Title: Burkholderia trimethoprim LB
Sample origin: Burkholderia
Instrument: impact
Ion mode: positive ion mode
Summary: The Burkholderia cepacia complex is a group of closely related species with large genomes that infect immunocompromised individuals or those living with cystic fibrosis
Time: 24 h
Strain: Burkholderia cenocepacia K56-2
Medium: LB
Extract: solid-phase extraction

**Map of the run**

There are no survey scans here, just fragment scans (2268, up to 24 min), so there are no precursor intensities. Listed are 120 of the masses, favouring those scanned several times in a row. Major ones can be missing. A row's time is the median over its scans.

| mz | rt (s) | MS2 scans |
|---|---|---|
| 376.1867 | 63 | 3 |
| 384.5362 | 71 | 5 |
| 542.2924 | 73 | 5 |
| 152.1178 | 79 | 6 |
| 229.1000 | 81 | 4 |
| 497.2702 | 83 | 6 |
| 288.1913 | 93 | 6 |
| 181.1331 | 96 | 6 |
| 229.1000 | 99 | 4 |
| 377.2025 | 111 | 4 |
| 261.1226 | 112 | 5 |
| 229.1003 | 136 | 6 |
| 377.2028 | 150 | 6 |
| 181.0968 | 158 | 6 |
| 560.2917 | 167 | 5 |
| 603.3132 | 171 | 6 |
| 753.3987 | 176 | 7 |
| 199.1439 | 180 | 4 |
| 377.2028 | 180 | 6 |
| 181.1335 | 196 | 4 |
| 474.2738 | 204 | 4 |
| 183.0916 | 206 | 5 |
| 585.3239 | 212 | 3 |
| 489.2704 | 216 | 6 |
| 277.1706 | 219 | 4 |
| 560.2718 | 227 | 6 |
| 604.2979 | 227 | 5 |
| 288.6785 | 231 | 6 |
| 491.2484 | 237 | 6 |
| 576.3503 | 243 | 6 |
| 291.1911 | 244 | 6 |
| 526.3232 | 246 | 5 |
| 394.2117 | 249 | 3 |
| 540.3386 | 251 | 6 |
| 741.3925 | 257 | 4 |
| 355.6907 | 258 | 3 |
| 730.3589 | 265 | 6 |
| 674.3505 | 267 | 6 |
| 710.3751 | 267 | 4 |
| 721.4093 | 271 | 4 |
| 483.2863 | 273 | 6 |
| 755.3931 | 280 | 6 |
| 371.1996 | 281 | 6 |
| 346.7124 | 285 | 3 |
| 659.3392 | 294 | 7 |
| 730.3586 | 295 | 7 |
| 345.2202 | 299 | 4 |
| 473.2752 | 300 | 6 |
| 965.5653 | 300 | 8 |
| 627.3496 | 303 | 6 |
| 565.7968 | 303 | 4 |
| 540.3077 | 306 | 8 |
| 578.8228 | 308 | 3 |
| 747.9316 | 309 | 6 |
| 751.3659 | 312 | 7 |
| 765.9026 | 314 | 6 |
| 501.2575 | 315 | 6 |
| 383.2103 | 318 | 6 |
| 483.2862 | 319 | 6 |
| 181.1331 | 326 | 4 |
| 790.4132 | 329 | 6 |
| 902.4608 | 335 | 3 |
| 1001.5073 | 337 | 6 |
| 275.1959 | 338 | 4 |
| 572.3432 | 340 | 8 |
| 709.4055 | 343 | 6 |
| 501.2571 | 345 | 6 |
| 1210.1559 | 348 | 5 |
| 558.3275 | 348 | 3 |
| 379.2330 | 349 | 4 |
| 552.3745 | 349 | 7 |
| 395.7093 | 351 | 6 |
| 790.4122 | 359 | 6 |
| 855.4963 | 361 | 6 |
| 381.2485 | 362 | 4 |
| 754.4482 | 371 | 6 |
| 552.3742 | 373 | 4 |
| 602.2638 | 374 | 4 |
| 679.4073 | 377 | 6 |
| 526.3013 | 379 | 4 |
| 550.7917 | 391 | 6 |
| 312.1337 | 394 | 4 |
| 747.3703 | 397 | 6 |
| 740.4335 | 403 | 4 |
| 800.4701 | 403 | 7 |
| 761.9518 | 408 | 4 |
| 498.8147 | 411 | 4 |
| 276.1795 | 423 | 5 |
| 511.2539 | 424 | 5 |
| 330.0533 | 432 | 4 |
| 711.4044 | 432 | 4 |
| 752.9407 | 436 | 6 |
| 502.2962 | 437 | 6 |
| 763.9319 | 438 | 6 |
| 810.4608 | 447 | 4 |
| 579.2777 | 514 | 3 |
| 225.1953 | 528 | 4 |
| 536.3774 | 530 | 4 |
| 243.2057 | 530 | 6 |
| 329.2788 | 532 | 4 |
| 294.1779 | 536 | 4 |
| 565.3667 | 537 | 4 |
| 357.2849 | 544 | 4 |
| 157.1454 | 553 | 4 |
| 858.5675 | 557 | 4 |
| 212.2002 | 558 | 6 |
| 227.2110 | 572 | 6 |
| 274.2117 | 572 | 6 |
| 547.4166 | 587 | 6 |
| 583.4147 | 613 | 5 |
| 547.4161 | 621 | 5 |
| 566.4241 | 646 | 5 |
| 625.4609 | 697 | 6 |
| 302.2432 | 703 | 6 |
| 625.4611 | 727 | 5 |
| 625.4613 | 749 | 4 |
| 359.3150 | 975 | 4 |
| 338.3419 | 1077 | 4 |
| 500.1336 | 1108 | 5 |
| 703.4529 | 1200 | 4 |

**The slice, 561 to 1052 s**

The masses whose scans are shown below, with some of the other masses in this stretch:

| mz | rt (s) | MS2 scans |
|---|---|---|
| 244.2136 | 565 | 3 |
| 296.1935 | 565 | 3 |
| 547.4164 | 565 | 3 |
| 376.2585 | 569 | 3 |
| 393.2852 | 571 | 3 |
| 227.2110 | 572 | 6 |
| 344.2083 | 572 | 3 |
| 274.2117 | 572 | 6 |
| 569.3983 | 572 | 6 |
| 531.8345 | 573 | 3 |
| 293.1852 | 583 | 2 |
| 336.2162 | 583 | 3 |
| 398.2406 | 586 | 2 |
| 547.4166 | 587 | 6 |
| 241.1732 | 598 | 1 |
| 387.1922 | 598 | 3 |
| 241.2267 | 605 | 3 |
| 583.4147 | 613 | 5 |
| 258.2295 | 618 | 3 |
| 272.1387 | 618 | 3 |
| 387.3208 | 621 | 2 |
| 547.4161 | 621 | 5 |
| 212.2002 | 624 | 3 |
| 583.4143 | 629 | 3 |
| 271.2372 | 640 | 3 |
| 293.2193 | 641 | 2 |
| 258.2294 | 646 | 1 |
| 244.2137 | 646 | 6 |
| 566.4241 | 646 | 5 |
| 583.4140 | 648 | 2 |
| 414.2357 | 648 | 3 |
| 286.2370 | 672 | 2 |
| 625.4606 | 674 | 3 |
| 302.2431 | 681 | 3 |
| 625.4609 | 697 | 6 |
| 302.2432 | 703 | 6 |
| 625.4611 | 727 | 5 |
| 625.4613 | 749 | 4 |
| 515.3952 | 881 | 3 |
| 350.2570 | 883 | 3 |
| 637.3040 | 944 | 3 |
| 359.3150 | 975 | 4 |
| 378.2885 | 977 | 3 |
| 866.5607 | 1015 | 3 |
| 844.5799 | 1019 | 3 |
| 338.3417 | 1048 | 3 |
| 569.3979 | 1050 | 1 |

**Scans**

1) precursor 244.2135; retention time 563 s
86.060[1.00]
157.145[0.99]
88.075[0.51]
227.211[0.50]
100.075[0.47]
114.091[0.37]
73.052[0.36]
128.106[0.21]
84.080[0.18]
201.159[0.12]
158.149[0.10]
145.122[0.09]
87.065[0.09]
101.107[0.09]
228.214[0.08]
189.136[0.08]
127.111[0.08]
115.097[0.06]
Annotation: Small ions: 101.107 C5H13N2+.

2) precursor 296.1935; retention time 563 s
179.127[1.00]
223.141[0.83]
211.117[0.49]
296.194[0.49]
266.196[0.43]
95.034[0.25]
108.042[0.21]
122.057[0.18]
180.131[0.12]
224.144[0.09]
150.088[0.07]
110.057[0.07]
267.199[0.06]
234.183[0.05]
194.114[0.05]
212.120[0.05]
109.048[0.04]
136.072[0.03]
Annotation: [M+Na]+ of C13H27N3O3, probably Fragin, CCCCCCCC(=O)NCC(C(C)C)[N+]([O-])=NO. Another ion of the same compound would help confirm this. Estimated probability 0.77.
Assigned peaks: 296.194: C13H27N3NaO3+ precursor; 223.141: C10H20N2NaO2+ loss of C3H7NO; 194.114: C9H17NNaO2+; 150.088: C7H13NNaO+; 122.057: C5H9NNaO+; 110.057: C4H9NNaO+; 108.042: C4H7NNaO+

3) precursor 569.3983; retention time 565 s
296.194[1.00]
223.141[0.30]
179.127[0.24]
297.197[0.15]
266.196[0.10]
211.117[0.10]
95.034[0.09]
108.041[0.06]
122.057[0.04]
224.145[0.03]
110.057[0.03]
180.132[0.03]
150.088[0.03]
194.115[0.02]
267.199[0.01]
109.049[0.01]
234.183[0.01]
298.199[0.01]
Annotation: Best ion formula, uncertain: C26H54N6NaO6+. Estimated probability 0.76.
Assigned peaks: 296.194: C13H27N3NaO3+; 223.141: C10H20N2NaO2+; 122.057: C5H9NNaO+; 108.041: C4H7NNaO+; 95.034: C2H7O4+

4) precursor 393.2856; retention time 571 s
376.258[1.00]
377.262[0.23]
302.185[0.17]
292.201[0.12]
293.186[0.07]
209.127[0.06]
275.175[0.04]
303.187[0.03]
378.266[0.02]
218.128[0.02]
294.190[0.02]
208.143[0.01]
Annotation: [M+NH4]+ of C21H33N3O3; best candidate, uncertain: CC(C)(C)C(=O)Nc1cc(NC(=O)C(C)(C)C)cc(NC(=O)C(C)(C)C)c1. Estimated probability 0.51. Class: Benzene and substituted derivatives.
Structure candidates for C21H33N3O3 [M+NH4]+, most likely first: CC(C)(C)C(=O)Nc1cc(NC(=O)C(C)(C)C)cc(NC(=O)C(C)(C)C)c1 51%; N-[3,5-bis(2-methylbutanoylamino)phenyl]-2-methylbutanamide, CCC(C)C(=O)Nc1cc(NC(=O)C(C)CC)cc(NC(=O)C(C)CC)c1 5%; other 44%
Assigned peaks: 376.258: C21H34N3O3+ loss of NH3; 302.185: C19H26O3+•; 293.186: C16H25N2O3+; 292.201: C16H26N3O2+; 275.175: C16H23N2O2+; 209.127: C11H17N2O2+

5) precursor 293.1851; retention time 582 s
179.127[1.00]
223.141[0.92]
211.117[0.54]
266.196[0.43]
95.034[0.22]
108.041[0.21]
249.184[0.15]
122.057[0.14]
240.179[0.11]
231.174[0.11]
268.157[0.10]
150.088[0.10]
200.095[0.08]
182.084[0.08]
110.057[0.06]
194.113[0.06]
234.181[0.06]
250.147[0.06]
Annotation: Not annotated.

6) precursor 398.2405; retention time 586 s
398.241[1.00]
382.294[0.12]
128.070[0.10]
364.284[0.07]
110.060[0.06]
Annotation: Composition C21H33N3NaO3+; not identified further. Another ion of the same compound would help confirm this.

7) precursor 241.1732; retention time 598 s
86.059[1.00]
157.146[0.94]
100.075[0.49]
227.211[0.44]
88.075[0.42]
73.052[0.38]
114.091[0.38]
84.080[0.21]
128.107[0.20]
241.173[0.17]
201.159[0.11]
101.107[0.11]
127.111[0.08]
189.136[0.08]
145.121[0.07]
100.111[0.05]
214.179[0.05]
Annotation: Small ions: 101.107 C5H13N2+, 100.111 C6H14N+, 84.080 C5H10N+. Possible markers: 84.080 (lysine or pipecolate immonium).

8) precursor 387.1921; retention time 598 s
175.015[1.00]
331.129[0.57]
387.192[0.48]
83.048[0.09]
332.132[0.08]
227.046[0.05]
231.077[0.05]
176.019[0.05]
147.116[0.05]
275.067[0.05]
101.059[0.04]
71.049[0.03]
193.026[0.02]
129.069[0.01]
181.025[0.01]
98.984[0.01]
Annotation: Best ion formula, uncertain: C21H27N2O5+. This scan alone may not settle the call.

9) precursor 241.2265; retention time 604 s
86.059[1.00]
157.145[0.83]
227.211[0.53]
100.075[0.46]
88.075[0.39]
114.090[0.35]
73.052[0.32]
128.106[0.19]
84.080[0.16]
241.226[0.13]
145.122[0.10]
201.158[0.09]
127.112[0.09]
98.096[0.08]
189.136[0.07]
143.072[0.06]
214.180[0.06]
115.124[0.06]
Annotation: Best ion formula, uncertain: C14H29N2O+. Estimated probability 0.78.
Assigned peaks: 241.226: C14H29N2O+ precursor; 227.211: C13H27N2O+ loss of CH2; 128.106: C7H14NO+; 114.090: C6H12NO+; 100.075: C5H10NO+; 98.096: C6H12N+; 88.075: C4H10NO+; 86.059: C4H8NO+; 84.080: C5H10N+

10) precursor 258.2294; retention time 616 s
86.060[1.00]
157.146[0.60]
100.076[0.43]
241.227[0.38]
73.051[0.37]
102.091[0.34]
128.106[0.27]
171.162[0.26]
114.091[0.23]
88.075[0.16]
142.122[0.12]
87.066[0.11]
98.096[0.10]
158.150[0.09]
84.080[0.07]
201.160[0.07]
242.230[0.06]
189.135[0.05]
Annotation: Unknown.

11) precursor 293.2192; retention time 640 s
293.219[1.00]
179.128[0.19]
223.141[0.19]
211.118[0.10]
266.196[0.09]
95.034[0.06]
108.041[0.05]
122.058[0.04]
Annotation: C15H30N2NaO2+; most likely C15H30N2O2 as [M+Na]+. No structure assigned. Another ion of the same compound would help confirm this. Estimated probability 0.71.
Assigned peaks: 293.219: C15H30N2NaO2+ precursor; 223.141: C10H20N2NaO2+ loss of C5H10; 122.058: C5H9NNaO+; 108.041: C4H7NNaO+

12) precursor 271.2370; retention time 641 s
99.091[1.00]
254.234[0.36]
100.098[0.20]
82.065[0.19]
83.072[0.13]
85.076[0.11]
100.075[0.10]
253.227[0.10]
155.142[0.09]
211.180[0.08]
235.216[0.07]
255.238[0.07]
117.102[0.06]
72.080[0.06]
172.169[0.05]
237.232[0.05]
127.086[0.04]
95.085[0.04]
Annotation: Comes out with scan 11, and the two masses fit one molecule, C15H30N2O2, as [M+Na]+ there and [M+H]+ here. That would make the ion C15H31N2O2+.
Assigned peaks: 253.227: C15H29N2O+ loss of H2O; 235.216: C15H27N2+ loss of 2 H2O; 211.180: C12H23N2O+ loss of C3H8O; 172.169: C10H22NO+ loss of C5H9NO; 155.142: C10H19O+; 127.086: C6H11N2O+; 117.102: C5H13N2O+; 100.075: C5H10NO+; 99.091: C5H11N2+; 85.076: C4H9N2+; 82.065: C5H8N+; 72.080: C4H10N+

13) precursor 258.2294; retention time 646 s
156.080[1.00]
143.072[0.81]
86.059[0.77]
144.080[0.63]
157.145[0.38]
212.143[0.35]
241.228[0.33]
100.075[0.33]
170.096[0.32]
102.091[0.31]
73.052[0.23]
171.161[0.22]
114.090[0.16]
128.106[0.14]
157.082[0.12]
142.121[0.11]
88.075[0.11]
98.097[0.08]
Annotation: Not annotated.

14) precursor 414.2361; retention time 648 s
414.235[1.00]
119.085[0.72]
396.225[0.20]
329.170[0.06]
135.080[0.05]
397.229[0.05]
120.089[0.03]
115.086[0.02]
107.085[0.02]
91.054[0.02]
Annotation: C21H33N3NaO4+; most likely C21H33N3O4 as [M+Na]+. No structure assigned. Another ion of the same compound would help confirm this. Estimated probability 0.73.
Assigned peaks: 414.235: C21H33N3NaO4+ precursor; 396.225: C21H31N3NaO3+ loss of H2O; 329.170: C18H26NaO4+ loss of C3H7N3; 135.080: C9H11O+; 119.085: C9H11+

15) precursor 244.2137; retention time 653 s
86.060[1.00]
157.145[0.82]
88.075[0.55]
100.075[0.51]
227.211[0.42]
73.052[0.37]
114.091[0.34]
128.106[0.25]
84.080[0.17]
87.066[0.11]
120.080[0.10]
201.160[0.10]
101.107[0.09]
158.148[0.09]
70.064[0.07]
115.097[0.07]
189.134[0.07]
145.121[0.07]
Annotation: Small ions: 101.107 C5H13N2+.

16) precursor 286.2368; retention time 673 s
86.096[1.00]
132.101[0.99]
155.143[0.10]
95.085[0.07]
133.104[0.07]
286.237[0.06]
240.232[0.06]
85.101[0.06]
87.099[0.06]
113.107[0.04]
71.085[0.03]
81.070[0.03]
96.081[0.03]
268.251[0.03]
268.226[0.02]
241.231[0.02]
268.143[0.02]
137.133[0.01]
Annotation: [M+H]+ of C16H31NO3; a weak lead is 2-(decanoylamino)hexanoic acid, CCCCCCCCCC(=O)NC(CCCC)C(=O)O or something close to it. Estimated probability 0.51. Class: Carboxylic acids and derivatives.
Assigned peaks: 286.237: C16H32NO3+ precursor; 240.232: C15H30NO+ loss of CH2O2; 155.143: C10H19O+; 132.101: C6H14NO2+; 95.085: C7H11+; 86.096: C5H12N+; 85.101: C6H13+

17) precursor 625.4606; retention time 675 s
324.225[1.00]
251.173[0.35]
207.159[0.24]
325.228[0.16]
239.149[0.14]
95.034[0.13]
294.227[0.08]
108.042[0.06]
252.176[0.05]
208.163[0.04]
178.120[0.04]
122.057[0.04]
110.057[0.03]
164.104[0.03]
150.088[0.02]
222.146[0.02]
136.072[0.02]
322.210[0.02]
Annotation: Best ion formula, uncertain: C30H62N6NaO6+. Estimated probability 0.80.
Assigned peaks: 251.173: C12H24N2NaO2+; 108.042: C4H7NNaO+; 95.034: C2H7O4+

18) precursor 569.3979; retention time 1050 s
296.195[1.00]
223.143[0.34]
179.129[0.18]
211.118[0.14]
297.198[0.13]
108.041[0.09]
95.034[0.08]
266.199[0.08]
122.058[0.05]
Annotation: Best ion formula, uncertain: C26H54N6NaO6+. Estimated probability 0.76.
Assigned peaks: 223.143: C12H19N2O2+; 179.129: C9H15N4+; 122.058: C5H9NNaO+; 108.041: C4H7NNaO+; 95.034: C2H7O4+

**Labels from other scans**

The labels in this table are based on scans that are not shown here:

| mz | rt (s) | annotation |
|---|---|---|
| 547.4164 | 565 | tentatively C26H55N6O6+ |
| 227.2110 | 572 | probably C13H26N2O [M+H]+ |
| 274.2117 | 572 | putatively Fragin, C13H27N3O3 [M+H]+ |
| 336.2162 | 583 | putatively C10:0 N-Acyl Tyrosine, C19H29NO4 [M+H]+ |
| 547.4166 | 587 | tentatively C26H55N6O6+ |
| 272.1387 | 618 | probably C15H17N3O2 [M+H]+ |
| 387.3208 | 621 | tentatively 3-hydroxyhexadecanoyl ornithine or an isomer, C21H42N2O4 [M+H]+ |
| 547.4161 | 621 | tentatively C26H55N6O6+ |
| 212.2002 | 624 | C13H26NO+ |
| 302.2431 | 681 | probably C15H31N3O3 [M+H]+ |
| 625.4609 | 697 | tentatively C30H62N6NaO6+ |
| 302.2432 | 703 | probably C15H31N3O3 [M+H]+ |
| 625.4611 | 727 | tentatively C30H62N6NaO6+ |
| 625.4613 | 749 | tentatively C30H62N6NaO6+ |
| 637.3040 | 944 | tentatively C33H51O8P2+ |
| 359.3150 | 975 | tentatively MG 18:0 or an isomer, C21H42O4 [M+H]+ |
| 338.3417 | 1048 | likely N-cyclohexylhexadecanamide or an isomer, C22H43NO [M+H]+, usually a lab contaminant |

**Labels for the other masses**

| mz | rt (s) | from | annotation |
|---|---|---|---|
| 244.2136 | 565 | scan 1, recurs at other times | unknown (perhaps background, or a peak's tail) |
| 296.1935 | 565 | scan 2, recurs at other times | likely Fragin, C13H27N3O3 [M+Na]+ (perhaps background, or a peak's tail) |
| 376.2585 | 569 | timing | probably [M+H]+ of the molecule that gives 393.2852 (C21H33N3O3), usually a lab contaminant |
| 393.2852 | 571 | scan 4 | tentatively CC(C)(C)C(=O)Nc1cc(NC(=O)C(C)(C)C)cc(NC(=O)C(C)(C)C)c1, C21H33N3O3 [M+NH4]+, usually a lab contaminant |
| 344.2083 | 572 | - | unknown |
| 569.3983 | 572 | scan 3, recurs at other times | tentatively C26H54N6NaO6+ (perhaps background, or a peak's tail) |
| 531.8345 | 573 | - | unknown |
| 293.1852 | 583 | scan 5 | unknown |
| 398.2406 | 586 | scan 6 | probably C21H33N3NaO3+ |
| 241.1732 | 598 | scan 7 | unknown |
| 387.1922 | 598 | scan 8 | tentatively C21H27N2O5+ |
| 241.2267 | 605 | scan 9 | tentatively C14H29N2O+ |
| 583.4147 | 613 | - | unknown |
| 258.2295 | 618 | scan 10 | unknown |
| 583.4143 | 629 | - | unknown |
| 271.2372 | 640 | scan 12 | probably C15H30N2O2 [M+H]+ |
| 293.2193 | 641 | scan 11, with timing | probably [M+Na]+ of the molecule that gives 271.2372 (C15H30N2O2) |
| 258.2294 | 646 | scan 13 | unknown |
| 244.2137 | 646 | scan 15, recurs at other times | unknown (perhaps background, or a peak's tail) |
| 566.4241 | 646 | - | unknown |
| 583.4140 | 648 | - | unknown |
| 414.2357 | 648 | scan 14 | probably C21H33N3O4 [M+Na]+ |
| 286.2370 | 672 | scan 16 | tentatively 2-(decanoylamino)hexanoic acid or an isomer, C16H31NO3 [M+H]+ |
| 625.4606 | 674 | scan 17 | tentatively C30H62N6NaO6+ |
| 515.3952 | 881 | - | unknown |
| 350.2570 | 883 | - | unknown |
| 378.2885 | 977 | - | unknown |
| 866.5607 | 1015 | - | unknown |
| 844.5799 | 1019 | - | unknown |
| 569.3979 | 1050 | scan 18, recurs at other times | tentatively C26H54N6NaO6+ (perhaps background, or a peak's tail) |

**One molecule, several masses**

- At 571 s, 2 masses probably come from one molecule, tentatively CC(C)(C)C(=O)Nc1cc(NC(=O)C(C)(C)C)cc(NC(=O)C(C)(C)C)c1 (C21H33N3O3), usually a lab contaminant: 393.2852 [M+NH4]+ and 376.2585 [M+H]+.
- At 640 s, 2 masses probably come from one molecule, C15H30N2O2: 271.2372 [M+H]+ and 293.2193 [M+Na]+.